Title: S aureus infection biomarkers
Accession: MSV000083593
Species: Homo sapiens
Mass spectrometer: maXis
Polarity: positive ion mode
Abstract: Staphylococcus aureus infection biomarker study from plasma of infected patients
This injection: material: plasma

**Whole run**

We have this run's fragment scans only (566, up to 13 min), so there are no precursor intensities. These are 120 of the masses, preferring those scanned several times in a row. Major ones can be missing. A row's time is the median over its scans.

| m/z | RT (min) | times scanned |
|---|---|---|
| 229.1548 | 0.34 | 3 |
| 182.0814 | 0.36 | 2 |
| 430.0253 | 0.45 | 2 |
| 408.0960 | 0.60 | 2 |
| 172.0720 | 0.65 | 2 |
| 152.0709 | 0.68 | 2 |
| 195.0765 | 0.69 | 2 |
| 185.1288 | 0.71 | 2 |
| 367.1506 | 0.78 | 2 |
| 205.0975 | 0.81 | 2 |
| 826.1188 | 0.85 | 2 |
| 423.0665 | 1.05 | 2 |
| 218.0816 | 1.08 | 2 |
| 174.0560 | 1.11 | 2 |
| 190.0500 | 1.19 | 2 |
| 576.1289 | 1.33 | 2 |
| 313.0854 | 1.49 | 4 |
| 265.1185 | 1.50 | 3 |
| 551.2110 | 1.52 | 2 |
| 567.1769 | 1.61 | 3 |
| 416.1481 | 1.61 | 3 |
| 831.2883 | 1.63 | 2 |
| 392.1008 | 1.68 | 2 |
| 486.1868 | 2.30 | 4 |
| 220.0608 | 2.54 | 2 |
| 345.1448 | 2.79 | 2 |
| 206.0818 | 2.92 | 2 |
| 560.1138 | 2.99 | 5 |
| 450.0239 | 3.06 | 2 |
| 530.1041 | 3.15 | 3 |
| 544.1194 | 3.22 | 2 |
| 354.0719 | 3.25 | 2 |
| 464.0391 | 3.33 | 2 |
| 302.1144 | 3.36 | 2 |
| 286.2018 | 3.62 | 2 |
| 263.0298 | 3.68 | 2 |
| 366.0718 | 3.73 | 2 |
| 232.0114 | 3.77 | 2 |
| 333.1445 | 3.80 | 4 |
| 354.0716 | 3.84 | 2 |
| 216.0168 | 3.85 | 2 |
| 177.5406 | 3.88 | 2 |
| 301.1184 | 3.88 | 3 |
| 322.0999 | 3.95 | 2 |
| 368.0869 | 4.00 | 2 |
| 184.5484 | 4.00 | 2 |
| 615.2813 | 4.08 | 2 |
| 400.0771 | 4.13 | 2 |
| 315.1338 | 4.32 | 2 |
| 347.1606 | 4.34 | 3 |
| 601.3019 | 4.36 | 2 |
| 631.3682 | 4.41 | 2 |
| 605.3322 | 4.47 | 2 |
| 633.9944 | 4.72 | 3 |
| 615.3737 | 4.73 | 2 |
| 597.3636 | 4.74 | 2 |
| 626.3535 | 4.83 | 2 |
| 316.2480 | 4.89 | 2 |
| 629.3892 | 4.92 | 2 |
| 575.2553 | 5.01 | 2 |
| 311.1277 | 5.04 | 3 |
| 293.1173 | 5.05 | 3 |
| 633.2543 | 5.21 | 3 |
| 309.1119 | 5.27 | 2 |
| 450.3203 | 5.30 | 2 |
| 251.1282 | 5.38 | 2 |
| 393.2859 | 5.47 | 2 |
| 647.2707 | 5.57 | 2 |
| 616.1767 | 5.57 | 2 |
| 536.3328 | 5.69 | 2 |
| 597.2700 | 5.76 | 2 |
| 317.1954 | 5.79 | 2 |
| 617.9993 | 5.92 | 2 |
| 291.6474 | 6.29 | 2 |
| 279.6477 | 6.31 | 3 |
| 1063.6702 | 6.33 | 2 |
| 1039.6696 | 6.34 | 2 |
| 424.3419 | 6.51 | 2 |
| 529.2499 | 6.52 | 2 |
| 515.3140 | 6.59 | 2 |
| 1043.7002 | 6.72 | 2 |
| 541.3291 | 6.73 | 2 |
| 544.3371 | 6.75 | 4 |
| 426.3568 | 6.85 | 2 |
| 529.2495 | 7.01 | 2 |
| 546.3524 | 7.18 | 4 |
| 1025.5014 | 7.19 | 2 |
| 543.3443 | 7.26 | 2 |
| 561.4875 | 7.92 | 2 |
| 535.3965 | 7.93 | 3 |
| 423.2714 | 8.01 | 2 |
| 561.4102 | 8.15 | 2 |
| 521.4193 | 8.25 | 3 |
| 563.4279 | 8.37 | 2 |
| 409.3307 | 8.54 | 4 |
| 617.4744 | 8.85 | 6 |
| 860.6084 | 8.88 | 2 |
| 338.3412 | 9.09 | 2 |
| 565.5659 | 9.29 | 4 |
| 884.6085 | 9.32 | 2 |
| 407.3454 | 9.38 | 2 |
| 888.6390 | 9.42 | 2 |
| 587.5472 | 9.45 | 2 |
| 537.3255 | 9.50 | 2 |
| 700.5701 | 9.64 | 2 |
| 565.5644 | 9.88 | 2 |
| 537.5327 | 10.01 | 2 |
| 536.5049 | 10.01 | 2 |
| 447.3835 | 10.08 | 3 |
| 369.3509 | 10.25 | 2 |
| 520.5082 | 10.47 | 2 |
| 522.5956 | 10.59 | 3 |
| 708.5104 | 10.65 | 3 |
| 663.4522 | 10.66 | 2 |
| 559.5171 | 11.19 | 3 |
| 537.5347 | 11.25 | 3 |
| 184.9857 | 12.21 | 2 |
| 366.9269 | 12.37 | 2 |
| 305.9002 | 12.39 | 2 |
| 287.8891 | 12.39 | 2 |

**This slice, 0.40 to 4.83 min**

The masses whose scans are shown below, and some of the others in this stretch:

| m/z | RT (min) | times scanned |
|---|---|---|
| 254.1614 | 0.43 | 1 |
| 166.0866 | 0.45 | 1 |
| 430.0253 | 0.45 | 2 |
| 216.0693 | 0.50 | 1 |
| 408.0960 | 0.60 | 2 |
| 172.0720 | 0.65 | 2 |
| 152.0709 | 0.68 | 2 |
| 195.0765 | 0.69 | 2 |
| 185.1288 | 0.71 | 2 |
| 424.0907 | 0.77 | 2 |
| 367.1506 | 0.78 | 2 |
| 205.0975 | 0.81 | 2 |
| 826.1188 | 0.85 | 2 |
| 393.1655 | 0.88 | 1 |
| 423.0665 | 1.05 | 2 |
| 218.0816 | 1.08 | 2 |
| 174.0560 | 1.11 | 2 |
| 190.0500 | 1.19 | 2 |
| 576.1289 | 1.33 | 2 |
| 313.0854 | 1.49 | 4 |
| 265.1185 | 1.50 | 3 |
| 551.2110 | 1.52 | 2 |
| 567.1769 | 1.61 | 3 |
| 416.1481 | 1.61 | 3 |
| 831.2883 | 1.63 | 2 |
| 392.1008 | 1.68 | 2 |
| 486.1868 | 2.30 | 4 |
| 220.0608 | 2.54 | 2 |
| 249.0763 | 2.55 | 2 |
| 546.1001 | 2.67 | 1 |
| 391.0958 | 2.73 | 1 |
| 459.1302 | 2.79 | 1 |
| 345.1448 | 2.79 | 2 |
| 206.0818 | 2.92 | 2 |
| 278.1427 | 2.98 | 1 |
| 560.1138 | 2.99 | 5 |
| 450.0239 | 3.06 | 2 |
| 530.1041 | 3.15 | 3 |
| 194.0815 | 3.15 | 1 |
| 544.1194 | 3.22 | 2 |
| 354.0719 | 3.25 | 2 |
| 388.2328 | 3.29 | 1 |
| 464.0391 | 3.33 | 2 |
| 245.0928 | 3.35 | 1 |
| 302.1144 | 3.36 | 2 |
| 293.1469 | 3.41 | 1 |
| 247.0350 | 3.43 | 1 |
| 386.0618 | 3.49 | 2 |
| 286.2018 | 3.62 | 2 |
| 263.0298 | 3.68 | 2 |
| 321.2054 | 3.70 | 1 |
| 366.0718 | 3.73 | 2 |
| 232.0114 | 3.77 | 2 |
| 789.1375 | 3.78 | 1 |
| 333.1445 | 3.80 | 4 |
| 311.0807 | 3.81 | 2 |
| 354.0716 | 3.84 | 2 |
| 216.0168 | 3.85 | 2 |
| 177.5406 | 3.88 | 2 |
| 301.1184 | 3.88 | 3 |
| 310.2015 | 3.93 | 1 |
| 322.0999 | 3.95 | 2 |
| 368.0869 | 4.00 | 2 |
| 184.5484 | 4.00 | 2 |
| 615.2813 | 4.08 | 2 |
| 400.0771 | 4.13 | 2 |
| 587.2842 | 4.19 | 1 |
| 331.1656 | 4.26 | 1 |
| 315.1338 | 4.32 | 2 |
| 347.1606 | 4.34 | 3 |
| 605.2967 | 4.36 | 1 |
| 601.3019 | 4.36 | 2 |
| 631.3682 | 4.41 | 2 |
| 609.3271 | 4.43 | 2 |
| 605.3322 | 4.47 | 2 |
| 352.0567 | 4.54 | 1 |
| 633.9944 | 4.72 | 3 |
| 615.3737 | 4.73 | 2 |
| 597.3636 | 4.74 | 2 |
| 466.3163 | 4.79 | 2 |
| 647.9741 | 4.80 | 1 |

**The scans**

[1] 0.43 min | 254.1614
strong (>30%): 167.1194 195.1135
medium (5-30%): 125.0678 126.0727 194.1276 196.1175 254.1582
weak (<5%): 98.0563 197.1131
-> Tentatively Verpacamide A, NC(N)=NCCCC1NC(=O)C2CCCN2C1=O or a related isomer (C11H19N5O2, [M+H]+). A better scan would help confirm this.
Fragment ions:
  195.1135 C10H15N2O2+ (CH5N3 lost)

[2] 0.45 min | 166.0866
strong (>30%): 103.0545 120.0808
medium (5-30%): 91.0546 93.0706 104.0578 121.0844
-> Composition C9H12NO2+; not identified further.
Fragment ions:
  91.0546 C7H7+ (C2H5NO2 lost)
  93.0706 C7H9+ (C2H3NO2 lost)
  103.0545 C8H7+ (CH5NO2 lost)
  120.0808 C8H10N+ (CH2O2 lost)

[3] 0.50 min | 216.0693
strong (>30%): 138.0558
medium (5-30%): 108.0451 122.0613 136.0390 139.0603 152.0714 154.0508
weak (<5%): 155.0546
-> Ion C9H14NO3S+, likely [M+H]+ of C9H13NO3S; structure open.
Structure candidates for C9H13NO3S [M+H]+, most likely first:
  3,4-dimethoxy-2-(methylsulfinylmethyl)pyridine, COc1ccnc(CS(C)=O)c1OC, p=36%
  none of these, p=64%
Fragment ions:
  108.0451 C6H6NO+
  136.0390 C7H6NO2+
  138.0558 C7H8NO2+ (C2H6OS lost)
  152.0714 C8H10NO2+ (CH4OS lost)
  154.0508 C7H8NO3+ (C2H6S lost)

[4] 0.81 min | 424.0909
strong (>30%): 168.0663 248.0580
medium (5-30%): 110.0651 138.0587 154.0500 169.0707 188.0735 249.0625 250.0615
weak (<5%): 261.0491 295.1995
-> Neutral losses: C6H8O6 to 248.0580. Low-mass fragments fit 168.0663 C8H10NO3+.

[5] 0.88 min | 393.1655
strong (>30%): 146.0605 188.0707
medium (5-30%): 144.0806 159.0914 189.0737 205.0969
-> Low-mass fragments fit 159.0914 C10H11N2+, 144.0806 C10H10N+.

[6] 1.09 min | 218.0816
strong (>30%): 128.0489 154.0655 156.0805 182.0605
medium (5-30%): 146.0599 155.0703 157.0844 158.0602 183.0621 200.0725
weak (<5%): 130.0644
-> Tentatively 3-hydroxy-3-quinolin-2-ylpropanoic acid, O=C(O)CC(O)c1ccc2ccccc2n1 (C12H11NO3, [M+H]+).
Structure candidates for C12H11NO3 [M+H]+, most likely first:
  3-hydroxy-3-quinolin-2-ylpropanoic acid, O=C(O)CC(O)c1ccc2ccccc2n1, p=68%
  none of these, p=32%
Fragment ions:
  128.0489 C9H6N+ (C3H6O3 lost)
  130.0644 C9H8N+ (C3H4O3 lost)
  146.0599 C9H8NO+ (C3H4O2 lost)
  154.0655 C11H8N+ (CH2O2 + H2O lost)
  156.0805 C11H10N+ (CH2O3 lost)
  158.0602 C10H8NO+ (C2H4O2 lost)
  182.0605 C12H8NO+ (2 H2O lost)

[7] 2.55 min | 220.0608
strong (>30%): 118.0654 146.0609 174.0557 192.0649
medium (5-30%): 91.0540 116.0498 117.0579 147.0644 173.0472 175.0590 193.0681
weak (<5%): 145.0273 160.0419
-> Ion C11H10NO4+, likely [M+H]+ of C11H9NO4; structure open.
Structure candidates for C11H9NO4 [M+H]+, most likely first:
  4-hydroxy-8-methoxyquinoline-2-carboxylic acid, COc1cccc2c(O)cc(C(=O)O)nc12, p=40%
  2-(8-hydroxy-4-oxo-1H-quinolin-2-yl)acetic acid, O=C(O)Cc1cc(=O)c2cccc(O)c2[nH]1, p=4%
  none of these, p=56%
Fragment ions:
  91.0540 C7H7+
  116.0498 C8H6N+
  118.0654 C8H8N+
  146.0609 C9H8NO+ (C2H2O3 lost)
  173.0472 C10H7NO2+•
  174.0557 C10H8NO2+ (CH2O2 lost)
  192.0649 C10H10NO3+ (CO lost)

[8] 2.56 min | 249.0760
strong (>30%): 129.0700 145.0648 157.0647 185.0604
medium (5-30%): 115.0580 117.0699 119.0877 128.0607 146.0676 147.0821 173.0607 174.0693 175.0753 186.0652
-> Ion C13H13O5+, likely [M+H]+ of C13H12O5; structure open.
Fragment ions:
  117.0699 C9H9+
  129.0700 C10H9+
  145.0648 C10H9O+
  157.0647 C11H9O+ (C2H4O4 lost)
  173.0607 C11H9O2+ (C2H4O3 lost)
  175.0753 C11H11O2+ (C2H2O3 lost)
  185.0604 C12H9O2+ (CH2O2 + H2O lost)

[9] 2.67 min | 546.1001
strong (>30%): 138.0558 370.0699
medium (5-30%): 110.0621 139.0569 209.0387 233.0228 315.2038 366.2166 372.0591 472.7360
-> Neutral losses: C6H8O6 to 370.0699. Low-mass fragments fit 138.0558 C7H8NO2+.

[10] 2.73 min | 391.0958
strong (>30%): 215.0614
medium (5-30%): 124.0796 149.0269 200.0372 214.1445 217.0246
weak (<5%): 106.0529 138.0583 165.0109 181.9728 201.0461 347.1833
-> Formula candidates: C18H19N2O6S+ 0.66. If right, neutral C18H18N2O6S, [M+H]+. If C18H19N2O6S+: fragment formulas: 149.0269 C5H9O3S+, 138.0583 C4H12NO2S+.

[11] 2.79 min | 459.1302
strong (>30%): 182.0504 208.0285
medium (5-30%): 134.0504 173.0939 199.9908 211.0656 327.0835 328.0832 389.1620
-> [M+H]+ of C16H22N6O8S, probably CSc1nc(NC(=O)NC(C(=O)O)C(C)O)c2ncn(C3OC(CO)C(O)C3O)c2n1. Likely class: Purine nucleosides.
Structure candidates for C16H22N6O8S [M+H]+, most likely first:
  CSc1nc(NC(=O)NC(C(=O)O)C(C)O)c2ncn(C3OC(CO)C(O)C3O)c2n1, p=73%
  none of these, p=27%
Fragment ions:
  182.0504 C6H8N5S+
  211.0656 C8H11N4OS+
  328.0832 C9H18N3O8S+

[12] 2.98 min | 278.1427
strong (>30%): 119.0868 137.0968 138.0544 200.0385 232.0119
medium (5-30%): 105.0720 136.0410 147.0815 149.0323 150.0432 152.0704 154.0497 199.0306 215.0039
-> Unknown.

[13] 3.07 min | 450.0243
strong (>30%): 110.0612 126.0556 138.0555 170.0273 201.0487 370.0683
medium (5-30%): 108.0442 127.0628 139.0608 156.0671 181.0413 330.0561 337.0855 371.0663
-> Best ion formula, uncertain: C15H14F2N3O7S2+.
Fragment ions:
  108.0442 C6H6NO+
  110.0612 C3H9FNO2+
  337.0855 C15H14FN2O6+
  370.0683 C15H14F2N3O4S+ (SO3 lost)

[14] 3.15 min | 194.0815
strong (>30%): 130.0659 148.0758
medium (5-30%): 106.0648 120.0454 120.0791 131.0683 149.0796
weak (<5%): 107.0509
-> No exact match. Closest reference: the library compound, CC(O)CNC(Cc1ccccc1)C(=O)O ([M+H]+ 224.1281), shifted by -30.0470 (-C2H6). (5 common, 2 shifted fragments) So [M+H]+ of C10H11NO3. Treat the relationship as a lead only.
Fragment ions:
  130.0659 C9H8N+ (CH2O2 + H2O lost)
  148.0758 C9H10NO+ (CH2O2 lost)

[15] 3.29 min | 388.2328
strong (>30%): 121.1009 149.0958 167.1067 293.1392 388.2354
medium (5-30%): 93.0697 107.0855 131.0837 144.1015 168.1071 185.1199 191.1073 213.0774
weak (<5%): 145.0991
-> A weak lead: CAR 12:2;O3, C19H33NO7, [M+H]+.
Fragment ions:
  93.0697 C7H9+
  107.0855 C8H11+
  121.1009 C9H13+
  144.1015 C7H14NO2+
  149.0958 C10H13O+
  167.1067 C10H15O2+
  185.1199 C13H15N+•
  191.1073 C12H15O2+
  213.0774 C10H13O5+
  293.1392 C16H21O5+
  388.2354 C19H34NO7+ precursor

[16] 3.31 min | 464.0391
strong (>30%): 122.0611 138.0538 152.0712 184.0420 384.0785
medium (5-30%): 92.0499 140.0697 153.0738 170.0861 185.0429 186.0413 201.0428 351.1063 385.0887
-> Low-mass fragments fit 152.0712 C8H10NO2+, 122.0611 C7H8NO+, 92.0499 C6H6N+.

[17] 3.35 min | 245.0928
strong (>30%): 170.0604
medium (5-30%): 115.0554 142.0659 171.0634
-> Ion C13H13N2O3+, likely [M+H]+ of C13H12N2O3; structure open. Likely class: Carboxylic acids and derivatives.
Fragment ions:
  115.0554 C9H7+
  142.0659 C10H8N+
  170.0604 C11H8NO+ (C2H5NO2 lost)

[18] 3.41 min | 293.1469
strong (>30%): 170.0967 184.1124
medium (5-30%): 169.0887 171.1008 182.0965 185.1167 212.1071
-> Composition C13H22N2NaO4+; not identified further. Another ion of the same compound would help confirm this.

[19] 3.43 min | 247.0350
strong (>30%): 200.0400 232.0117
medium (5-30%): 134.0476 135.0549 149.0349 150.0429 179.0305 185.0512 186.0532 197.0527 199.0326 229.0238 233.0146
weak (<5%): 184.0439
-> Neutral losses: H2O to 229.0238, CH4S to 199.0326.

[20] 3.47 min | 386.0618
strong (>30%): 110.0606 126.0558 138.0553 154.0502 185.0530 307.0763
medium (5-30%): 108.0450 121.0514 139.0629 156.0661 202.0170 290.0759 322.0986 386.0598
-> Ion C15H14F2N3O5S+, likely [M+H]+ of C15H13F2N3O5S; structure open.
Structure candidates for C15H13F2N3O5S [M+H]+, most likely first:
  COc1c(CS(=O)(=O)c2nc3ccc(OC(F)F)cc3[nH]2)[nH]ccc1=O (in silico), p=18%
  none of these, p=82%
Fragment ions:
  138.0553 C7H8NO2+
  139.0629 C7H9NO2+•
  185.0530 C8H7F2N2O+
  202.0170 C7H8NO4S+
  307.0763 C14H11F2N3O3+•
  322.0986 C15H14F2N3O3+ (O2S lost)
  386.0598 C15H14F2N3O5S+ precursor

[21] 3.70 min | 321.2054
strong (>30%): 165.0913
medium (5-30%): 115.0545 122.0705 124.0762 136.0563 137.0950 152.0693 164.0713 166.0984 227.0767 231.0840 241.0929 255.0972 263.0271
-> Formula candidates: C19H29O4+ 0.09. Low-mass fragments fit 115.0545 C9H7+.

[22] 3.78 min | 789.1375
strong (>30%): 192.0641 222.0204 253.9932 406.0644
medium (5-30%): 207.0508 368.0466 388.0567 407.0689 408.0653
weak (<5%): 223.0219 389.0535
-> Composition C32H30F4N6NaO8S2+; not identified further.

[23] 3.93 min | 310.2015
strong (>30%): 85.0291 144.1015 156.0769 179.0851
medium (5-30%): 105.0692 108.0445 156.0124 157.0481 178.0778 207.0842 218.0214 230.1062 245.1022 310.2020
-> Composition C17H28NO4+; not identified further.
Fragment ions:
  85.0291 C4H5O2+
  105.0692 C8H9+
  108.0445 C6H6NO+
  144.1015 C7H14NO2+
  178.0778 C14H10+•
  179.0851 C14H11+
  310.2020 C17H28NO4+ precursor

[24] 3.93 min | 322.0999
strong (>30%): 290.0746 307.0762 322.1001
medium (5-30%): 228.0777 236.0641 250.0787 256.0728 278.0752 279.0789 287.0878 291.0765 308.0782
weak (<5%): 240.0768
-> Ion C15H14F2N3O3+, likely [M+H]+ of C15H13F2N3O3; structure open.
Fragment ions:
  236.0641 C11H8F2N3O+ (C4H6O2 lost)
  240.0768 C13H10N3O2+ (C2H4F2O lost)
  256.0728 C13H10N3O3+ (C2H4F2 lost)
  290.0746 C14H10F2N3O2+ (CH4O lost)
  307.0762 C14H11F2N3O3+•
  322.1001 C15H14F2N3O3+ precursor

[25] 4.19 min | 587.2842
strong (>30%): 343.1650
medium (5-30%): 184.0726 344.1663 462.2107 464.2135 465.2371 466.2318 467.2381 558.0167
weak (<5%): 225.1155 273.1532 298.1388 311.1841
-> Ion C33H39N4O6+, likely [M+H]+ of C33H38N4O6; structure open.
Structure candidates for C33H38N4O6 [M+H]+, most likely first:
  C=CC1=C(C)C(Cc2[nH]c(C=C3N=C(CC4NC(=O)C(C)=C4C=C)C(C)=C3CCC(=O)O)c(CCC(=O)O)c2C)NC1=O (in silico), p=12%
  none of these, p=88%
Fragment ions:
  298.1388 C13H20N3O5+
  343.1650 C19H23N2O4+
  465.2371 C27H33N2O5+
  466.2318 C26H32N3O5+

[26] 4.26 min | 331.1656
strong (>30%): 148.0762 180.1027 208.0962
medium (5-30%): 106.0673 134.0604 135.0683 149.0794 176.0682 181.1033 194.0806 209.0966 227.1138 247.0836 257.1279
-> Composition C18H23N2O4+; not identified further.
Fragment ions:
  134.0604 C8H8NO+
  148.0762 C9H10NO+
  180.1027 C10H14NO2+
  194.0806 C10H12NO3+
  208.0962 C11H14NO3+
  247.0836 C13H13NO4+•
  257.1279 C15H17N2O2+ (C3H6O2 lost)

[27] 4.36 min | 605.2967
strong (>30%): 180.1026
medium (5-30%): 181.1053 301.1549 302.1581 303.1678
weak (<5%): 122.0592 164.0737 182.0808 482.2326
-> Ion C33H41N4O7+, likely [M+H]+ of C33H40N4O7; structure open. Likely class: Tetrapyrroles and derivatives.
Fragment ions:
  180.1026 C10H14NO2+
  182.0808 C9H12NO3+
  301.1549 C17H21N2O3+
  303.1678 C12H23N4O5+
  482.2326 C31H32NO4+

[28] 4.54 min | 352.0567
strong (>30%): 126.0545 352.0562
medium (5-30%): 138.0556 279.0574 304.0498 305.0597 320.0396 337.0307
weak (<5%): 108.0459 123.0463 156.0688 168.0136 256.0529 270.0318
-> Formula only (level 4): ion C15H12F2N3O3S+; adduct uncertain.
Fragment ions:
  108.0459 C3H7FNO2+
  126.0545 C6H8NO2+
  168.0136 C4H7FNO3S+
  279.0574 C13H9F2N2O3+ (C2H3NS lost)
  305.0597 C14H9F2N3O3+•
  352.0562 C15H12F2N3O3S+ precursor

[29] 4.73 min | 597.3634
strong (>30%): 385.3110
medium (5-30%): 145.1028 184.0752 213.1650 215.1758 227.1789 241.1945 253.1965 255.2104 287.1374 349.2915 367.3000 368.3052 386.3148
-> Composition C32H53O10+; not identified further.
Fragment ions:
  213.1650 C16H21+
  227.1789 C17H23+
  241.1945 C18H25+
  253.1965 C19H25+
  255.2104 C19H27+
  367.3000 C26H39O+
  385.3110 C26H41O2+

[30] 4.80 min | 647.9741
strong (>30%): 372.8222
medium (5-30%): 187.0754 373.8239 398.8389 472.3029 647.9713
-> Reads as inorganic or metal-containing ion.

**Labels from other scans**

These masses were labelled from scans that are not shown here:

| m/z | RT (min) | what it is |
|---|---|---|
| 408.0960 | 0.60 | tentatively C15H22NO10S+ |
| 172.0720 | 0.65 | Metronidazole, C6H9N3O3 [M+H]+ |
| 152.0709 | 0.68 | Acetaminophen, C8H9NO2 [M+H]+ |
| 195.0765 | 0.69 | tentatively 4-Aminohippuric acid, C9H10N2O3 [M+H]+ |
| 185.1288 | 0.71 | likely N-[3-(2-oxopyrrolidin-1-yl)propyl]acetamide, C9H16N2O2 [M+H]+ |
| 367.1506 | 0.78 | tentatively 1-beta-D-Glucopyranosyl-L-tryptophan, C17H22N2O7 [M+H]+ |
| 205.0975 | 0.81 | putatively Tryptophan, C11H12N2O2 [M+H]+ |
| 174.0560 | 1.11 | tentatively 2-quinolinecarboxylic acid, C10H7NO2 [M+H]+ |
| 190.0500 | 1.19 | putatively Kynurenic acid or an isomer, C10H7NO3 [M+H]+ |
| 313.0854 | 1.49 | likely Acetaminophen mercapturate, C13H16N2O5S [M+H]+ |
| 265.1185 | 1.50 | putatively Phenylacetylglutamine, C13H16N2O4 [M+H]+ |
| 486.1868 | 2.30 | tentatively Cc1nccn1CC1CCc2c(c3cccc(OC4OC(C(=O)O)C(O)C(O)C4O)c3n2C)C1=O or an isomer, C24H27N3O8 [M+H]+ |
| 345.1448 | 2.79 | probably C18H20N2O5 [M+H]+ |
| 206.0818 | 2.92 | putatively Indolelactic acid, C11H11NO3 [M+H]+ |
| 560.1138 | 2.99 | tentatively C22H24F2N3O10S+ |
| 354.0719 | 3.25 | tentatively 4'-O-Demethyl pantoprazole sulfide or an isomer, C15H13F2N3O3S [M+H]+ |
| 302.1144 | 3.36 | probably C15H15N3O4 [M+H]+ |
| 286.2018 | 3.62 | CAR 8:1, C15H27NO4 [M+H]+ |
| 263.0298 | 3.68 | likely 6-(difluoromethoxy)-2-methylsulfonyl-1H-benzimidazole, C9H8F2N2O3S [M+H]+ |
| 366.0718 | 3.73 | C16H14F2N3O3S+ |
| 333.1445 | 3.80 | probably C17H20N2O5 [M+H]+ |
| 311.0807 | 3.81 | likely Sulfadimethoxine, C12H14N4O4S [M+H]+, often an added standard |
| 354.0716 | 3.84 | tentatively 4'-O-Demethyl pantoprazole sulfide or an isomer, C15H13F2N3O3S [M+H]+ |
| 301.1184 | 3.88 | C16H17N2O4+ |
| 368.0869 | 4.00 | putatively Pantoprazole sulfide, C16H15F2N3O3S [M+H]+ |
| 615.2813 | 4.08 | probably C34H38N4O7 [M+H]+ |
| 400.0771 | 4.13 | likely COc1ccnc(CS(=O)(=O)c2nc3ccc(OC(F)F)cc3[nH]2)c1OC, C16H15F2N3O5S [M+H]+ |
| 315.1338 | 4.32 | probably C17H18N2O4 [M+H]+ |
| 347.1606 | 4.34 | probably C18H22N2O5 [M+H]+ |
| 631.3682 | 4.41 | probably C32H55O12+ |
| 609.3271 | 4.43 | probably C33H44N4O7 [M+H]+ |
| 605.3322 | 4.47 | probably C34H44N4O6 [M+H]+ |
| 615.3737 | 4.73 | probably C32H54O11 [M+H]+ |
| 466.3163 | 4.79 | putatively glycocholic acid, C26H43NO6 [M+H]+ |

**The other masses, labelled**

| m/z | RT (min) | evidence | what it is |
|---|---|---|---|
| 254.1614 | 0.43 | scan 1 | tentatively Verpacamide A or an isomer, C11H19N5O2 [M+H]+ |
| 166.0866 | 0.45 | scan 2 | C9H12NO2+ |
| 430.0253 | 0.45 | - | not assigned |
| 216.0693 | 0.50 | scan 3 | probably C9H13NO3S [M+H]+ |
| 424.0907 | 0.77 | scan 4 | not assigned |
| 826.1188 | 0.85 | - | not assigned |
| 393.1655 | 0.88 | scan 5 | not assigned |
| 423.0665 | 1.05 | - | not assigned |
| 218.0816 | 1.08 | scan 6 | tentatively 3-hydroxy-3-quinolin-2-ylpropanoic acid, C12H11NO3 [M+H]+ |
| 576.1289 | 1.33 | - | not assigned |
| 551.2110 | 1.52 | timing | probably [2M+Na]+ of the molecule that gives 265.1185 (putatively Phenylacetylglutamine) |
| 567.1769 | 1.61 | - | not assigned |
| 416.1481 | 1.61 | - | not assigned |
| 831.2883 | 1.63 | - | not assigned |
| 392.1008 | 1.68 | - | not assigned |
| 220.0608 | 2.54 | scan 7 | probably C11H9NO4 [M+H]+ |
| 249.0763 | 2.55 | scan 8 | probably C13H12O5 [M+H]+ |
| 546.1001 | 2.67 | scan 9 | not assigned |
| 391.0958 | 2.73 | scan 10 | not assigned |
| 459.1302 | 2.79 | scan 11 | likely CSc1nc(NC(=O)NC(C(=O)O)C(C)O)c2ncn(C3OC(CO)C(O)C3O)c2n1, C16H22N6O8S [M+H]+ |
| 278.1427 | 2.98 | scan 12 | not assigned |
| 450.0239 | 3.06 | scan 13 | tentatively C15H14F2N3O7S2+ |
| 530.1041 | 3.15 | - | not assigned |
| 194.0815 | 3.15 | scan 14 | probably C10H11NO3 [M+H]+ |
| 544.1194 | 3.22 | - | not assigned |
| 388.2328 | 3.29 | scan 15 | tentatively CAR 12:2;O3, C19H33NO7 [M+H]+ |
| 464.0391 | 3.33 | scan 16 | not assigned |
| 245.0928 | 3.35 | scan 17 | probably C13H12N2O3 [M+H]+ |
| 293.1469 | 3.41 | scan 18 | probably C13H22N2NaO4+ |
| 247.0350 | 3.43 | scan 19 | not assigned |
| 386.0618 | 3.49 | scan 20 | probably C15H13F2N3O5S [M+H]+ |
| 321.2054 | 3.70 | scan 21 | not assigned |
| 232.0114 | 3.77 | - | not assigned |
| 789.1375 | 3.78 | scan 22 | C32H30F4N6NaO8S2+ |
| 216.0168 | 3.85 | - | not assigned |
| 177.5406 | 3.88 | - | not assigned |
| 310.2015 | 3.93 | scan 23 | C17H28NO4+ |
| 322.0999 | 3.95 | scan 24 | probably C15H13F2N3O3 [M+H]+ |
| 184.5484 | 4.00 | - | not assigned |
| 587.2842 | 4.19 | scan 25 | probably C33H38N4O6 [M+H]+ |
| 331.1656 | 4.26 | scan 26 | C18H23N2O4+ |
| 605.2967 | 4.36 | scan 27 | probably C33H40N4O7 [M+H]+ |
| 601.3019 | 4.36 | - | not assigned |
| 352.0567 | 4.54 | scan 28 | C15H12F2N3O3S+ |
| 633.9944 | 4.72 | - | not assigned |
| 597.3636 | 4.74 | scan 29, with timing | probably [M+H-H2O]+ of the molecule that gives 615.3737 (C32H54O11) |
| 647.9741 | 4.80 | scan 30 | probably an inorganic or metal-containing ion |

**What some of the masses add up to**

- At 1.50 min, 2 masses probably come from one molecule, putatively Phenylacetylglutamine (C13H16N2O4): 265.1185 [M+H]+ and 551.2110 [2M+Na]+.
- At 4.73 min, 2 masses probably come from one molecule, C32H54O11: 615.3737 [M+H]+ and 597.3636 [M+H-H2O]+.